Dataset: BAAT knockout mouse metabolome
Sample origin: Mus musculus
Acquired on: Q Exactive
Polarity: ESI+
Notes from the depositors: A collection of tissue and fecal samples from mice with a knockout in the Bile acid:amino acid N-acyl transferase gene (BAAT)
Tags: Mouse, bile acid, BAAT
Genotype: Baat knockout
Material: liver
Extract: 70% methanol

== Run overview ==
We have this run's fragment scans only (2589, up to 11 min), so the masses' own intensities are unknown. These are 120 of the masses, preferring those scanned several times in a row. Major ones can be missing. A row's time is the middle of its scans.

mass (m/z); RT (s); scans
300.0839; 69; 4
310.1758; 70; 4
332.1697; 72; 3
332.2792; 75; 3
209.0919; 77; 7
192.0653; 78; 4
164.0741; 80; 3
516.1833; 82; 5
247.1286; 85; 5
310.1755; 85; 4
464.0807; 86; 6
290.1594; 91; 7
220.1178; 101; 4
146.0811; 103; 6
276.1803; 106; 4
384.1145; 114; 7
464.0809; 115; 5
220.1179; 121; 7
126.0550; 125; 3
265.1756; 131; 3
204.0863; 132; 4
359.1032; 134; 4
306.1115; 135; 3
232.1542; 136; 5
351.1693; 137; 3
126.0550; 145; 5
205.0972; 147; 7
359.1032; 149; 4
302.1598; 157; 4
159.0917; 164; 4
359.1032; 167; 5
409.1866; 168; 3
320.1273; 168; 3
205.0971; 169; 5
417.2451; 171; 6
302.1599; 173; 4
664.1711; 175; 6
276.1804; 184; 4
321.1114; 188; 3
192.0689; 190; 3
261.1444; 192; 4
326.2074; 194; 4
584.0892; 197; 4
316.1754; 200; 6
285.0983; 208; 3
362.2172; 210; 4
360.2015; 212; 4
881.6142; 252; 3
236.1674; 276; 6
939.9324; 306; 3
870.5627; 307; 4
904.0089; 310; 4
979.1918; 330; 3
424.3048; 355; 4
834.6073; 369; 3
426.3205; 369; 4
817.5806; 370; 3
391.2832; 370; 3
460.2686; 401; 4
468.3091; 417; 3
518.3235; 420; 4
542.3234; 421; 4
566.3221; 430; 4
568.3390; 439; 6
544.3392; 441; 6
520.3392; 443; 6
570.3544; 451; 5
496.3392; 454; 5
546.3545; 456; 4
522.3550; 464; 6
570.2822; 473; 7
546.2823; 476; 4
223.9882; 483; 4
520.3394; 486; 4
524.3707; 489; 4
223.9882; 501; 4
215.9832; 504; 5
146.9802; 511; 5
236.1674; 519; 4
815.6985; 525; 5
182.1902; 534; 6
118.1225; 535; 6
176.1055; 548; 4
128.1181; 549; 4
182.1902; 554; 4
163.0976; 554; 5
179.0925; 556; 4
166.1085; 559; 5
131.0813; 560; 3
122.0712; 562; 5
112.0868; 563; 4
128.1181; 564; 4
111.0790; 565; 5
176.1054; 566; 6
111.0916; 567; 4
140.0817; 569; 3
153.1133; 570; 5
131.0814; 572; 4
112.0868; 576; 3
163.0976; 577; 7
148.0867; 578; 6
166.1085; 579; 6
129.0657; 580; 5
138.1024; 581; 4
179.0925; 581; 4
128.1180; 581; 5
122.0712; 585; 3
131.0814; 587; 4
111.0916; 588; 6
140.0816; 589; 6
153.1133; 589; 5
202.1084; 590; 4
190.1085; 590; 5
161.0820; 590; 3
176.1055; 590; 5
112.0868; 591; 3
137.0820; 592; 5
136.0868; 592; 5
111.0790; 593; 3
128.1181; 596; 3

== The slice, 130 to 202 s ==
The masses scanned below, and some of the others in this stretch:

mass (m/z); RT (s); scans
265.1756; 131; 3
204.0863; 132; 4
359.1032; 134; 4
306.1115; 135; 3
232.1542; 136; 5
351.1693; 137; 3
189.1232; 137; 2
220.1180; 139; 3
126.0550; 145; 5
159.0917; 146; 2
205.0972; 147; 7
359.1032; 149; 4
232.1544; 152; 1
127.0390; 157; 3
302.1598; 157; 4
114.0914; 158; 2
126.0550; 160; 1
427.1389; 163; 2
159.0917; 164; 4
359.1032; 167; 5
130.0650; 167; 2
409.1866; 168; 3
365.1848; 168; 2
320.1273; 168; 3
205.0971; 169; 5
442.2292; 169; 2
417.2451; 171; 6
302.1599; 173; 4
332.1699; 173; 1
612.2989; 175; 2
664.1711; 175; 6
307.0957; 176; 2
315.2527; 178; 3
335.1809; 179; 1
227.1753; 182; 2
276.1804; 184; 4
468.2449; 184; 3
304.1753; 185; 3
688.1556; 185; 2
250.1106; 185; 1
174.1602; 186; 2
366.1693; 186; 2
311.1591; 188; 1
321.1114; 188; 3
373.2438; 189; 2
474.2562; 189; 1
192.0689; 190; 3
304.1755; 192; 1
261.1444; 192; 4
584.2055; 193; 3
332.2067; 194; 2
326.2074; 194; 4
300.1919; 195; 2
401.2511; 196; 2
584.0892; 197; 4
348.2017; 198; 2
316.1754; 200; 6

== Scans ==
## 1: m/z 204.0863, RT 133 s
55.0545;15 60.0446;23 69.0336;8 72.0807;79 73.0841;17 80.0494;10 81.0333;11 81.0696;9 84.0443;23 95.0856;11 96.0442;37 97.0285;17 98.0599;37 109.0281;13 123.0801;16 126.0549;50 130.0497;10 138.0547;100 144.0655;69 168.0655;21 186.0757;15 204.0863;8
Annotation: Ion formula C8H14NO5+; adduct and structure open. Confidence 1.00.
Assigned peaks: 55.0545: C4H7+ loss of C4H7NO5; 60.0446: C2H6NO+ loss of C6H8O4; 69.0336: C4H5O+ loss of C4H9NO4; 72.0807: C4H10N+ loss of C4H4O5; 80.0494: C5H6N+ loss of C3H8O5; 81.0333: C5H5O+ loss of C3H9NO4; 81.0696: C6H9+ loss of C2H5NO5; 84.0443: C4H6NO+ loss of C4H8O4; 95.0856: C7H11+ loss of CH3NO5; 96.0442: C5H6NO+ loss of C3H8O4; 97.0285: C5H5O2+ loss of C3H9NO3; 98.0599: C5H8NO+ loss of C3H6O4; 109.0281: C6H5O2+; 126.0549: C6H8NO2+ loss of C2H6O3; 130.0497: C5H8NO3+ loss of C3H6O2; 138.0547: C7H8NO2+; 144.0655: C6H10NO3+ loss of C2H4O2; 168.0655: C8H10NO3+ loss of 2 H2O; 186.0757: C8H12NO4+ loss of H2O; 204.0863: precursor

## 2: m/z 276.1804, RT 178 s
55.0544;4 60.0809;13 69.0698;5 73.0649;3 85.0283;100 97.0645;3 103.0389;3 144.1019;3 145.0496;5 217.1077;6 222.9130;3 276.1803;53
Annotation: [M+H]+ of CAR 6:0;O, C13H25NO5 (rule-based lipid annotation).
Assigned peaks: 60.0809: C3H10N+; 69.0698: C5H9+; 85.0283: C4H5O2+ loss of C9H21NO3; 145.0496: C6H9O4+ loss of C7H17NO; 217.1077: C10H17O5+ loss of C3H9N; 276.1803: precursor

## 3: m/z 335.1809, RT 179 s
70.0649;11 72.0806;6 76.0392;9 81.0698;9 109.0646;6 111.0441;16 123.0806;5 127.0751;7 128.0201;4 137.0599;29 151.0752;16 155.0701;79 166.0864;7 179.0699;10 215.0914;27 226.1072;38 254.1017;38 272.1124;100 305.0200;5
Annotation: Candidate ion formulas, none certain: C14H27N2O7+ 0.83. If C14H27N2O7+: fragment formulas: 272.1124 C12H18NO6+, 254.1017 C12H16NO5+, 226.1072 C11H16NO4+, 215.0914 C10H15O5+, 179.0699 C10H11O3+, 166.0864 C9H12NO2+, 155.0701 C8H11O3+, 151.0752 C9H11O2+, 137.0599 C8H9O2+, 127.0751 C7H11O2+, 123.0806 C8H11O+, 111.0441 C6H7O2+, 109.0646 C7H9O+, 81.0698 C6H9+, 76.0392 C2H6NO2+, 72.0806 C4H10N+, 70.0649 C4H8N+. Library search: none.

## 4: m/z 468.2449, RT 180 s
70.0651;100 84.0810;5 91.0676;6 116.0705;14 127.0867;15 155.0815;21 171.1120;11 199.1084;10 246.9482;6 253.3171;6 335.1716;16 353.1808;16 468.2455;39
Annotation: Likely formula C21H33N5O7 ([M+H]+, ion C21H34N5O7+). Confidence 0.97. Likely class: Polypeptides.
Assigned peaks: 70.0651: C4H8N+; 84.0810: C5H10N+; 116.0705: C5H10NO2+; 127.0867: C6H11N2O+; 155.0815: C7H11N2O2+; 171.1120: C8H15N2O2+; 199.1084: C9H15N2O3+; 335.1716: C16H23N4O4+ loss of C5H11NO3; 353.1808: C16H25N4O5+ loss of C5H9NO2; 468.2455: precursor
Structure candidates for C21H33N5O7 [M+H]+, most likely first: CC(O)C(NC(=O)C1CCCN1C(=O)CNC(=O)C1CCCN1)C(=O)N1CCCC1C(=O)O (in silico), p=0.19; other, p=0.81

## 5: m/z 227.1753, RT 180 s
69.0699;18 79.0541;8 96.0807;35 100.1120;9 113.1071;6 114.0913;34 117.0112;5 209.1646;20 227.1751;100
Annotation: Ion formula C12H23N2O2+; adduct and structure open. Confidence 0.99.
Assigned peaks: 69.0699: C5H9+ loss of C7H14N2O2; 79.0541: C6H7+ loss of C6H16N2O2; 96.0807: C6H10N+ loss of C6H13NO2; 100.1120: C6H14N+ loss of C6H9NO2; 113.1071: C6H13N2+ loss of C6H10O2; 114.0913: C6H12NO+ loss of C6H11NO; 209.1646: C12H21N2O+ loss of H2O; 227.1751: precursor

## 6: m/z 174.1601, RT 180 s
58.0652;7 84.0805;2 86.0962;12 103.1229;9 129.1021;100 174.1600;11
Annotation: Ion formula C8H20N3O+; adduct and structure open. Confidence 1.00.
Assigned peaks: 58.0652: C3H8N+ loss of C5H12N2O; 86.0962: C5H12N+ loss of C3H8N2O; 103.1229: C5H15N2+ loss of C3H5NO; 129.1021: C6H13N2O+ loss of C2H7N; 174.1600: precursor
Structure candidates for C8H19N3O [M+H]+, most likely first: 1-[3-(dimethylamino)propyl]-3-ethylurea, CCNC(=O)NCCCN(C)C, p=0.20; other, p=0.80

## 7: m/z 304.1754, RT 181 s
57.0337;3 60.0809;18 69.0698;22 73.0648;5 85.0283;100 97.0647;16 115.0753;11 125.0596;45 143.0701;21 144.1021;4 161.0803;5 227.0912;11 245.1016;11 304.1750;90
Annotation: Level 3: CAR 7:1;O2 | C14H25NO6 | [M+H]+.
Assigned peaks: 60.0809: C3H10N+; 69.0698: C5H9+; 73.0648: C4H9O+; 85.0283: C4H5O2+; 97.0647: C6H9O+; 115.0753: C6H11O2+ loss of C8H15NO4; 125.0596: C7H9O2+ loss of C7H17NO4; 143.0701: C7H11O3+ loss of C7H15NO3; 144.1021: C7H14NO2+ loss of C7H12O4; 161.0803: C7H13O4+ loss of C7H13NO2; 227.0912: C11H15O5+; 245.1016: C11H17O6+ loss of C3H9N; 304.1750: precursor

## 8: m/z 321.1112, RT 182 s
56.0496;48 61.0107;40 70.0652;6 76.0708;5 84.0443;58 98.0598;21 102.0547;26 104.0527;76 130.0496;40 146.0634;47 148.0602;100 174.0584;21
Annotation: Likely formula C12H20N2O6S ([M+H]+, ion C12H21N2O6S+). Confidence 1.00.
Assigned peaks: 56.0496: C3H6N+; 61.0107: C2H5S+; 70.0652: C4H8N+; 84.0443: C4H6NO+; 98.0598: C5H8NO+; 102.0547: C4H8NO2+; 104.0527: C4H10NS+; 130.0496: C5H8NO3+ loss of C7H13NO3S; 146.0634: C6H12NOS+ loss of C6H9NO5; 148.0602: C5H10NO4+ loss of C7H11NO2S; 174.0584: C7H12NO2S+ loss of C5H9NO4
Structure candidates for C12H20N2O6S [M+H]+, most likely first: CSCCC(NC(C)=O)C(=O)NC(CCC(=O)O)C(=O)O (in silico), p=0.23; other, p=0.77

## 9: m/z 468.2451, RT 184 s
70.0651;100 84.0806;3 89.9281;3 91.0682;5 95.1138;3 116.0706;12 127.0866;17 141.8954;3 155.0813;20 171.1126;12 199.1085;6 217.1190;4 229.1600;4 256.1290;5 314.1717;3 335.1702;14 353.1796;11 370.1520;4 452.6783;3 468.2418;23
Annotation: Likely formula C21H33N5O7 ([M+H]+, ion C21H34N5O7+). Confidence 0.97. Likely class: Polypeptides.
Assigned peaks: 70.0651: C4H8N+; 116.0706: C5H10NO2+; 127.0866: C6H11N2O+; 155.0813: C7H11N2O2+; 171.1126: C8H15N2O2+; 256.1290: C11H18N3O4+; 335.1702: C16H23N4O4+ loss of C5H11NO3; 468.2418: precursor
Structure candidates for C21H33N5O7 [M+H]+, most likely first: CC(O)C(NC(=O)C1CCCN1C(=O)CNC(=O)C1CCCN1)C(=O)N1CCCC1C(=O)O (in silico), p=0.19; other, p=0.81

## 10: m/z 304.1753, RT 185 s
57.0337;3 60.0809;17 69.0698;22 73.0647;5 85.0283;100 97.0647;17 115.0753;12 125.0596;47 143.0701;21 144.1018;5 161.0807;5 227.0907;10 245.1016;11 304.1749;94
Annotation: Level 3: CAR 7:1;O2 | C14H25NO6 | [M+H]+.
Assigned peaks: 60.0809: C3H10N+; 69.0698: C5H9+; 73.0647: C4H9O+; 85.0283: C4H5O2+; 97.0647: C6H9O+; 115.0753: C6H11O2+ loss of C8H15NO4; 125.0596: C7H9O2+ loss of C7H17NO4; 143.0701: C7H11O3+ loss of C7H15NO3; 144.1018: C7H14NO2+ loss of C7H12O4; 161.0807: C7H13O4+ loss of C7H13NO2; 227.0907: C11H15O5+; 245.1016: C11H17O6+ loss of C3H9N; 304.1749: precursor

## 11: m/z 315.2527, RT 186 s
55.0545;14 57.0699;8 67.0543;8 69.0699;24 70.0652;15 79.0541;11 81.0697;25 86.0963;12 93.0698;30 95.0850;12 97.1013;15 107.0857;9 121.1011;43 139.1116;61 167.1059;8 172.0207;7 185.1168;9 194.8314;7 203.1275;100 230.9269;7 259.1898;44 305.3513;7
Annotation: Putatively Dibutyl sebacate (C18H34O4, [M+H]+): CCCCOC(=O)CCCCCCCCC(=O)OCCCC. (Fatty Acyls).
Assigned peaks: 55.0545: C4H7+; 57.0699: C4H9+ (*CCCC); 67.0543: C5H7+; 69.0699: C5H9+; 79.0541: C6H7+; 81.0697: C6H9+; 93.0698: C7H9+; 95.0850: C7H11+; 97.1013: C7H13+; 107.0857: C8H11+; 121.1011: C9H13+; 139.1116: C9H15O+ loss of C9H20O3; 167.1059: C10H15O2+; 185.1168: C10H17O3+ loss of C8H18O; 203.1275: C10H19O4+ loss of C8H16; 259.1898: C14H27O4+ (*OC(=O)CCCCCCCCC(=O)OCCCC)

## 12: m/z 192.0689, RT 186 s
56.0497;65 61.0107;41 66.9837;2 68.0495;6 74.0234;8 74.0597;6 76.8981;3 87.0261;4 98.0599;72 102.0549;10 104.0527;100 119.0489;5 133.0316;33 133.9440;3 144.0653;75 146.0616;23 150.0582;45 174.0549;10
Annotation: Level 2: N-acetyl-dl-methionine | C7H13NO3S | [M+H]+ | CSCCC(NC(C)=O)C(=O)O The isomer CCCC(=O)NC(CS)C(=O)O fits about as well. Belongs to Carboxylic acids and derivatives.
Assigned peaks: 56.0497: C3H6N+ loss of C4H8O3S; 61.0107: C2H5S+ loss of C5H9NO3; 68.0495: C4H6N+ loss of C3H8O3S; 74.0234: C2H4NO2+ loss of C5H10OS; 74.0597: C3H8NO+ loss of C4H6O2S; 87.0261: C4H7S+ loss of C3H7NO3; 98.0599: C5H8NO+ loss of C2H6O2S; 102.0549: C4H8NO2+ loss of C3H6OS; 104.0527: C4H10NS+ loss of C3H4O3; 133.0316: C5H9O2S+ loss of C2H5NO; 144.0653: C6H10NO3+ loss of CH4S; 150.0582: C5H12NO2S+ loss of C2H2O

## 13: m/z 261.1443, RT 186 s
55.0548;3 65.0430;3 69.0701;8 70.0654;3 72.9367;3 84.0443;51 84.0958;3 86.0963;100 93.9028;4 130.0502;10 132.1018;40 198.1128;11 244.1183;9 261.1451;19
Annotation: [M+H]+ of gamma-Glutamylleucine (C11H20N2O5); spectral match. CC(C)CC(NC(=O)CCC(N)C(=O)O)C(=O)O A positional isomer or stereoisomer could give the same spectrum.
Assigned peaks: 84.0443: C4H6NO+ loss of C7H15NO4; 86.0963: C5H12N+ loss of C6H9NO5; 130.0502: C5H8NO3+ loss of C6H13NO2; 132.1018: C6H14NO2+ loss of C5H7NO3; 198.1128: C10H16NO3+ loss of CH5NO2; 244.1183: C11H18NO5+ loss of NH3; 261.1451: precursor

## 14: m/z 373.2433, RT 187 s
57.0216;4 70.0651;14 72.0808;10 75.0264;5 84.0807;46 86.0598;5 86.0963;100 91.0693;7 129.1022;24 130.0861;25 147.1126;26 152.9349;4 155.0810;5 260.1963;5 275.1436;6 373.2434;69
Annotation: Likely formula C17H32N4O5 ([M+H]+, ion C17H33N4O5+). Confidence 0.96. Likely class: Polypeptides.
Assigned peaks: 70.0651: C4H8N+; 72.0808: C4H10N+; 84.0807: C5H10N+; 86.0598: C4H8NO+; 86.0963: C5H12N+; 129.1022: C6H13N2O+; 130.0861: C6H12NO2+; 147.1126: C6H15N2O2+; 155.0810: C7H11N2O2+; 260.1963: C12H26N3O3+ loss of C5H7NO2; 373.2434: precursor

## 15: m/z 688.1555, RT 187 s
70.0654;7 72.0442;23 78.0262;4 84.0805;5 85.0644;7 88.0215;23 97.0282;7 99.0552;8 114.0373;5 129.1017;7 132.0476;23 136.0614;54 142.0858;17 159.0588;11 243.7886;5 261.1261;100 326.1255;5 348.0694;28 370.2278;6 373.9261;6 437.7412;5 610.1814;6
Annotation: 3'-Dephosphocoenzyme A, CC(C)(COP(=O)(O)OP(=O)(O)OCC1OC(n2cnc3c(N)ncnc32)C(O)C1O)C(O)C(=O)NCCC(=O)NCCS; C21H35N7O13P2S, [M+H]+. No standard was run. Confidence 0.94. Likely class: Purine nucleotides.
Assigned peaks: 70.0654: C4H8N+; 72.0442: C3H6NO+; 84.0805: C5H10N+; 85.0644: C5H9O+; 88.0215: C3H6NS+; 97.0282: C5H5O2+; 99.0552: C4H7N2O+; 114.0373: C5H8NS+; 129.1017: C6H13N2O+; 132.0476: C5H10NOS+ (*CCC(=O)NCCS); 136.0614: C5H6N5+ protonated adenine; 159.0588: C6H11N2OS+
Structure candidates for C21H35N7O13P2S [M+H]+, most likely first: 3'-Dephosphocoenzyme A, CC(C)(COP(=O)(O)OP(=O)(O)OCC1OC(n2cnc3c(N)ncnc32)C(O)C1O)C(O)C(=O)NCCC(=O)NCCS, p=0.94; other, p=0.06

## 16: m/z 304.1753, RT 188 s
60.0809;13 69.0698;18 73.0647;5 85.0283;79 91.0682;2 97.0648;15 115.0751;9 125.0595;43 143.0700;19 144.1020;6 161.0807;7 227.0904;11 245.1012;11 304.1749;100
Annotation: Lipid: CAR 7:1;O2 (C14H25NO6, [M+H]+). Only the carbons, unsaturation and extra oxygens of the chain are known.
Assigned peaks: 60.0809: C3H10N+; 69.0698: C5H9+; 73.0647: C4H9O+; 85.0283: C4H5O2+; 97.0648: C6H9O+; 115.0751: C6H11O2+ loss of C8H15NO4; 125.0595: C7H9O2+ loss of C7H17NO4; 143.0700: C7H11O3+ loss of C7H15NO3; 144.1020: C7H14NO2+ loss of C7H12O4; 161.0807: C7H13O4+ loss of C7H13NO2; 227.0904: C11H15O5+; 245.1012: C11H17O6+ loss of C3H9N; 304.1749: precursor

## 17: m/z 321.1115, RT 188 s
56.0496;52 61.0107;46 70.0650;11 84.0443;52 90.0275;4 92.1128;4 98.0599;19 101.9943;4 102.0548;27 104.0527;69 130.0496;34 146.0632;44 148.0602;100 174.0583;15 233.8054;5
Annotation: Likely formula C12H20N2O6S ([M+H]+, ion C12H21N2O6S+). Confidence 1.00. Likely class: Carboxylic acids and derivatives.
Assigned peaks: 56.0496: C3H6N+; 61.0107: C2H5S+; 70.0650: C4H8N+; 84.0443: C4H6NO+; 98.0599: C5H8NO+; 102.0548: C4H8NO2+; 104.0527: C4H10NS+; 130.0496: C5H8NO3+ loss of C7H13NO3S; 146.0632: C6H12NOS+ loss of C6H9NO5; 148.0602: C5H10NO4+ loss of C7H11NO2S; 174.0583: C7H12NO2S+ loss of C5H9NO4
Structure candidates for C12H20N2O6S [M+H]+, most likely first: CSCCC(NC(C)=O)C(=O)NC(CCC(=O)O)C(=O)O (in silico), p=0.23; other, p=0.77

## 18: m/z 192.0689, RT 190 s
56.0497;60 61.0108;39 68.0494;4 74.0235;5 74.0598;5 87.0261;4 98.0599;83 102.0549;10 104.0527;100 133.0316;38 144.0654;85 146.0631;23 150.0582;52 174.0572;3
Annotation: N-acetyl-dl-methionine, C7H13NO3S, [M+H]+, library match (level 2). SMILES CSCCC(NC(C)=O)C(=O)O The spectrum does not separate it from CCCC(=O)NC(CS)C(=O)O. (Organic acids and derivatives / Carboxylic acids and derivatives).
Assigned peaks: 56.0497: C3H6N+ loss of C4H8O3S; 61.0108: C2H5S+ loss of C5H9NO3; 68.0494: C4H6N+ loss of C3H8O3S; 74.0235: C2H4NO2+ loss of C5H10OS; 74.0598: C3H8NO+ loss of C4H6O2S; 87.0261: C4H7S+ loss of C3H7NO3; 98.0599: C5H8NO+ loss of C2H6O2S; 102.0549: C4H8NO2+ loss of C3H6OS; 104.0527: C4H10NS+ loss of C3H4O3; 133.0316: C5H9O2S+ loss of C2H5NO; 144.0654: C6H10NO3+ loss of CH4S; 146.0631: C6H12NOS+ loss of CH2O2; 150.0582: C5H12NO2S+ loss of C2H2O; 174.0572: C7H12NO2S+ loss of H2O

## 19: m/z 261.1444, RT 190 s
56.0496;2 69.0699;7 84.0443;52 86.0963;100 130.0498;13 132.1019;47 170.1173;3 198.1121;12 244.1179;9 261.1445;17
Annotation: gamma-Glutamylleucine, C11H20N2O5, [M+H]+, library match (level 2). SMILES CC(C)CC(NC(=O)CCC(N)C(=O)O)C(=O)O Isomers are not excluded. Compound class: Organic acids and derivatives > Carboxylic acids and derivatives.
Assigned peaks: 56.0496: C3H6N+; 84.0443: C4H6NO+ loss of C7H15NO4; 86.0963: C5H12N+ loss of C6H9NO5; 130.0498: C5H8NO3+ loss of C6H13NO2; 132.1019: C6H14NO2+ loss of C5H7NO3; 170.1173: C9H16NO2+ loss of C2H5NO3; 198.1121: C10H16NO3+ loss of CH5NO2; 244.1179: C11H18NO5+ loss of NH3; 261.1445: precursor

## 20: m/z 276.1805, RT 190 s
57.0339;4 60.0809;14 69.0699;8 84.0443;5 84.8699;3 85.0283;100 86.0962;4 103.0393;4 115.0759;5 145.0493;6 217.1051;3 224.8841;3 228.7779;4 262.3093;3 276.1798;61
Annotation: Fragments are those of a acylcarnitine. Mass fits CAR 6:0;O, C13H25NO5, as [M+H]+.
Assigned peaks: 60.0809: C3H10N+; 69.0699: C5H9+; 84.0443: C4H6NO+ loss of C9H20O4; 85.0283: C4H5O2+ loss of C9H21NO3; 86.0962: C5H12N+ loss of C8H14O5; 103.0393: C4H7O3+ loss of C9H19NO2; 115.0759: C6H11O2+ loss of C7H15NO3; 145.0493: C6H9O4+ loss of C7H17NO; 276.1798: precursor

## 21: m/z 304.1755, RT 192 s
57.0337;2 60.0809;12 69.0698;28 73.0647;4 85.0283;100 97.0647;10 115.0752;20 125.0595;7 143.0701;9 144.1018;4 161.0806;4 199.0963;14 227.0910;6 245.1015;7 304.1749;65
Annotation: [M+H]+ of CAR 7:1;O2, C14H25NO6 (rule-based lipid annotation).
Assigned peaks: 60.0809: C3H10N+; 69.0698: C5H9+; 85.0283: C4H5O2+; 97.0647: C6H9O+; 115.0752: C6H11O2+ loss of C8H15NO4; 125.0595: C7H9O2+ loss of C7H17NO4; 143.0701: C7H11O3+ loss of C7H15NO3; 161.0806: C7H13O4+ loss of C7H13NO2; 199.0963: C10H15O4+ loss of C4H11NO2; 227.0910: C11H15O5+; 245.1015: C11H17O6+ loss of C3H9N; 304.1749: precursor

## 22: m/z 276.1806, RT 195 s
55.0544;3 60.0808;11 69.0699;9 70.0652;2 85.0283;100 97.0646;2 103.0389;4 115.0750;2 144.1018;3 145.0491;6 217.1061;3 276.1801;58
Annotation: Fragments are those of a acylcarnitine. Mass fits CAR 6:0;O, C13H25NO5, as [M+H]+.
Assigned peaks: 60.0808: C3H10N+; 69.0699: C5H9+; 85.0283: C4H5O2+ loss of C9H21NO3; 103.0389: C4H7O3+ loss of C9H19NO2; 145.0491: C6H9O4+ loss of C7H17NO; 276.1801: precursor

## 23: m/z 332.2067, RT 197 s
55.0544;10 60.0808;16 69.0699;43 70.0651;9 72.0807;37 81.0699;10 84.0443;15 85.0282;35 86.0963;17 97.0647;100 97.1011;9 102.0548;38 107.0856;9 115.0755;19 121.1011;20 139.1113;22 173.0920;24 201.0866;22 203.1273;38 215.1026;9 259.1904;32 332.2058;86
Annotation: Candidate ion formulas, none certain: C16H30NO6+ 0.74. If C16H30NO6+: assigned ions: 259.1904 C14H27O4+, 203.1273 C10H19O4+, 139.1113 C9H15O+, 121.1011 C9H13+, 115.0755 C6H11O2+, 107.0856 C8H11+, 102.0548 C4H8NO2+, 97.1011 C7H13+, 97.0647 C6H9O+, 86.0963 C5H12N+, 85.0282 C4H5O2+, 84.0443 C4H6NO+, 81.0699 C6H9+, 72.0807 C4H10N+, 70.0651 C4H8N+, 69.0699 C5H9+, 60.0808 C3H10N+, 55.0544 C4H7+. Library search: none.

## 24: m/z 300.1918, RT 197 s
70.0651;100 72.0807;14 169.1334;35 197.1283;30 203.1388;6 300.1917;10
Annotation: Likely formula C14H25N3O4 ([M+H]+, ion C14H26N3O4+). Confidence 0.96. Likely class: Carboxylic acids and derivatives.
Assigned peaks: 70.0651: C4H8N+; 72.0807: C4H10N+; 169.1334: C9H17N2O+ loss of C5H9NO3; 197.1283: C10H17N2O2+ loss of C4H9NO2; 203.1388: C9H19N2O3+ loss of C5H7NO; 300.1917: precursor

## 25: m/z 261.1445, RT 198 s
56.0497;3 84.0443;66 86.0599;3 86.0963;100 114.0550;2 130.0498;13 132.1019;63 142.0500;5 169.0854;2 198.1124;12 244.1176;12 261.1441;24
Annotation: gamma-Glutamylleucine, C11H20N2O5, [M+H]+, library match (level 2). SMILES CC(C)CC(NC(=O)CCC(N)C(=O)O)C(=O)O A positional isomer or stereoisomer could give the same spectrum.
Assigned peaks: 56.0497: C3H6N+; 84.0443: C4H6NO+ loss of C7H15NO4; 86.0599: C4H8NO+ loss of C7H13NO4; 86.0963: C5H12N+ loss of C6H9NO5; 130.0498: C5H8NO3+ loss of C6H13NO2; 132.1019: C6H14NO2+ loss of C5H7NO3; 142.0500: C6H8NO3+ loss of C5H13NO2; 169.0854: C9H13O3+ loss of C2H8N2O2; 198.1124: C10H16NO3+ loss of CH5NO2; 244.1176: C11H18NO5+ loss of NH3; 261.1441: precursor

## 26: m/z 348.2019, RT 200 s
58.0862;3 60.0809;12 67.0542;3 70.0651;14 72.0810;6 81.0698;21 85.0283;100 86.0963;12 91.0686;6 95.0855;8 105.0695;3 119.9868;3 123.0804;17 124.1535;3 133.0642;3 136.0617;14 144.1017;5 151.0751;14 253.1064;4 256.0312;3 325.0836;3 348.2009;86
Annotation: Tentatively the lipid CAR 9:1;O3 (C16H29NO7, [M+H]+). Confidence 0.73.
Assigned peaks: 60.0809: C3H10N+; 70.0651: C4H8N+; 72.0810: C4H10N+; 81.0698: C6H9+; 85.0283: C4H5O2+; 86.0963: C5H12N+; 95.0855: C7H11+; 123.0804: C8H11O+; 144.1017: C7H14NO2+; 151.0751: C9H11O2+; 348.2009: precursor

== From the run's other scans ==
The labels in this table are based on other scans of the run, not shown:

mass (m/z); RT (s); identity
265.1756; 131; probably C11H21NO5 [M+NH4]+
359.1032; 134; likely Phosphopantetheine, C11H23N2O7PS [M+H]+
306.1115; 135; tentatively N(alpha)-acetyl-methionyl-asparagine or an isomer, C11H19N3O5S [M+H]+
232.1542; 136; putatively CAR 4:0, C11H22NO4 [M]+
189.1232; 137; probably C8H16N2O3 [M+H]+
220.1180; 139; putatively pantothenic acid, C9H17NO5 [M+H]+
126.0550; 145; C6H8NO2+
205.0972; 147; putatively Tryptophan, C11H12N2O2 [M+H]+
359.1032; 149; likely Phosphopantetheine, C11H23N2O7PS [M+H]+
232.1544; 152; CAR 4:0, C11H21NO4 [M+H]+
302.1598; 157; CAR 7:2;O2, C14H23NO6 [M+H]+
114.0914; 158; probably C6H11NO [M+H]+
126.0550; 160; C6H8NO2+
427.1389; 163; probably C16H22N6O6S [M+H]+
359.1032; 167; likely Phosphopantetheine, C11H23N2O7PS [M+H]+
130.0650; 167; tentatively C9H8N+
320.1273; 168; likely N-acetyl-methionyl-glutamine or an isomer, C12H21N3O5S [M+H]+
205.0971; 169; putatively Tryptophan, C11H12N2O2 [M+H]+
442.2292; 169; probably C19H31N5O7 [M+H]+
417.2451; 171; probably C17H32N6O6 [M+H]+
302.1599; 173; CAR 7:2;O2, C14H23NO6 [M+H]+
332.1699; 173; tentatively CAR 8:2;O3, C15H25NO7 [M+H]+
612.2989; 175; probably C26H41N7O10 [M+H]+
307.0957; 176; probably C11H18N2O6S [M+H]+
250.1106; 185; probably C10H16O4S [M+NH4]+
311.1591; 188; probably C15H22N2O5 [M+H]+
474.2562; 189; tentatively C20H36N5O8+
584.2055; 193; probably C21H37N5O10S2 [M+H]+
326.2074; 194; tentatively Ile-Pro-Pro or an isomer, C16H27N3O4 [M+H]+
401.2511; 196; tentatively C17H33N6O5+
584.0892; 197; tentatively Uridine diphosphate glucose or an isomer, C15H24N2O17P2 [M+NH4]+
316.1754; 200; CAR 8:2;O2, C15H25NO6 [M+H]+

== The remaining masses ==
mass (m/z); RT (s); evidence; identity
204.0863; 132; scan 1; C8H14NO5+
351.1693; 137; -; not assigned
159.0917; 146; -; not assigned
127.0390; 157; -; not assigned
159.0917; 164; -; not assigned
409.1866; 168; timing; probably [2M+H]+ of the molecule that gives 205.0971 (putatively Tryptophan)
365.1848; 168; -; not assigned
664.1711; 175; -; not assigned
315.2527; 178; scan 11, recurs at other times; putatively Dibutyl sebacate, C18H34O4 [M+H]+, usually a lab contaminant (perhaps background, or a peak's tail)
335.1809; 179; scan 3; not assigned
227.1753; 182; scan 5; C12H23N2O2+
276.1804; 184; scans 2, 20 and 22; CAR 6:0;O, C13H25NO5 [M+H]+
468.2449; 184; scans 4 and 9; probably C21H33N5O7 [M+H]+
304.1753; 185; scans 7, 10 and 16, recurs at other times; CAR 7:1;O2, C14H25NO6 [M+H]+ (perhaps background, or a peak's tail)
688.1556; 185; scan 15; 3'-Dephosphocoenzyme A, C21H35N7O13P2S [M+H]+
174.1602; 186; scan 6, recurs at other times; C8H20N3O+ (perhaps background, or a peak's tail)
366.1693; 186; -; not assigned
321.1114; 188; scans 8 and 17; probably C12H20N2O6S [M+H]+
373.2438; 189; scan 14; probably C17H32N4O5 [M+H]+
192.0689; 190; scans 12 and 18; putatively N-acetyl-dl-methionine or an isomer, C7H13NO3S [M+H]+
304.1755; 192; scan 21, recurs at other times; CAR 7:1;O2, C14H25NO6 [M+H]+ (perhaps background, or a peak's tail)
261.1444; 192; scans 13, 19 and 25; putatively gamma-Glutamylleucine or an isomer, C11H20N2O5 [M+H]+
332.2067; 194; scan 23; not assigned
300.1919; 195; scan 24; probably C14H25N3O4 [M+H]+
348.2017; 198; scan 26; tentatively CAR 9:1;O3, C16H29NO7 [M+H]+

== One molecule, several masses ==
- At 169 s, 2 masses probably come from one molecule, putatively Tryptophan (C11H12N2O2): 205.0971 [M+H]+ and 409.1866 [2M+H]+.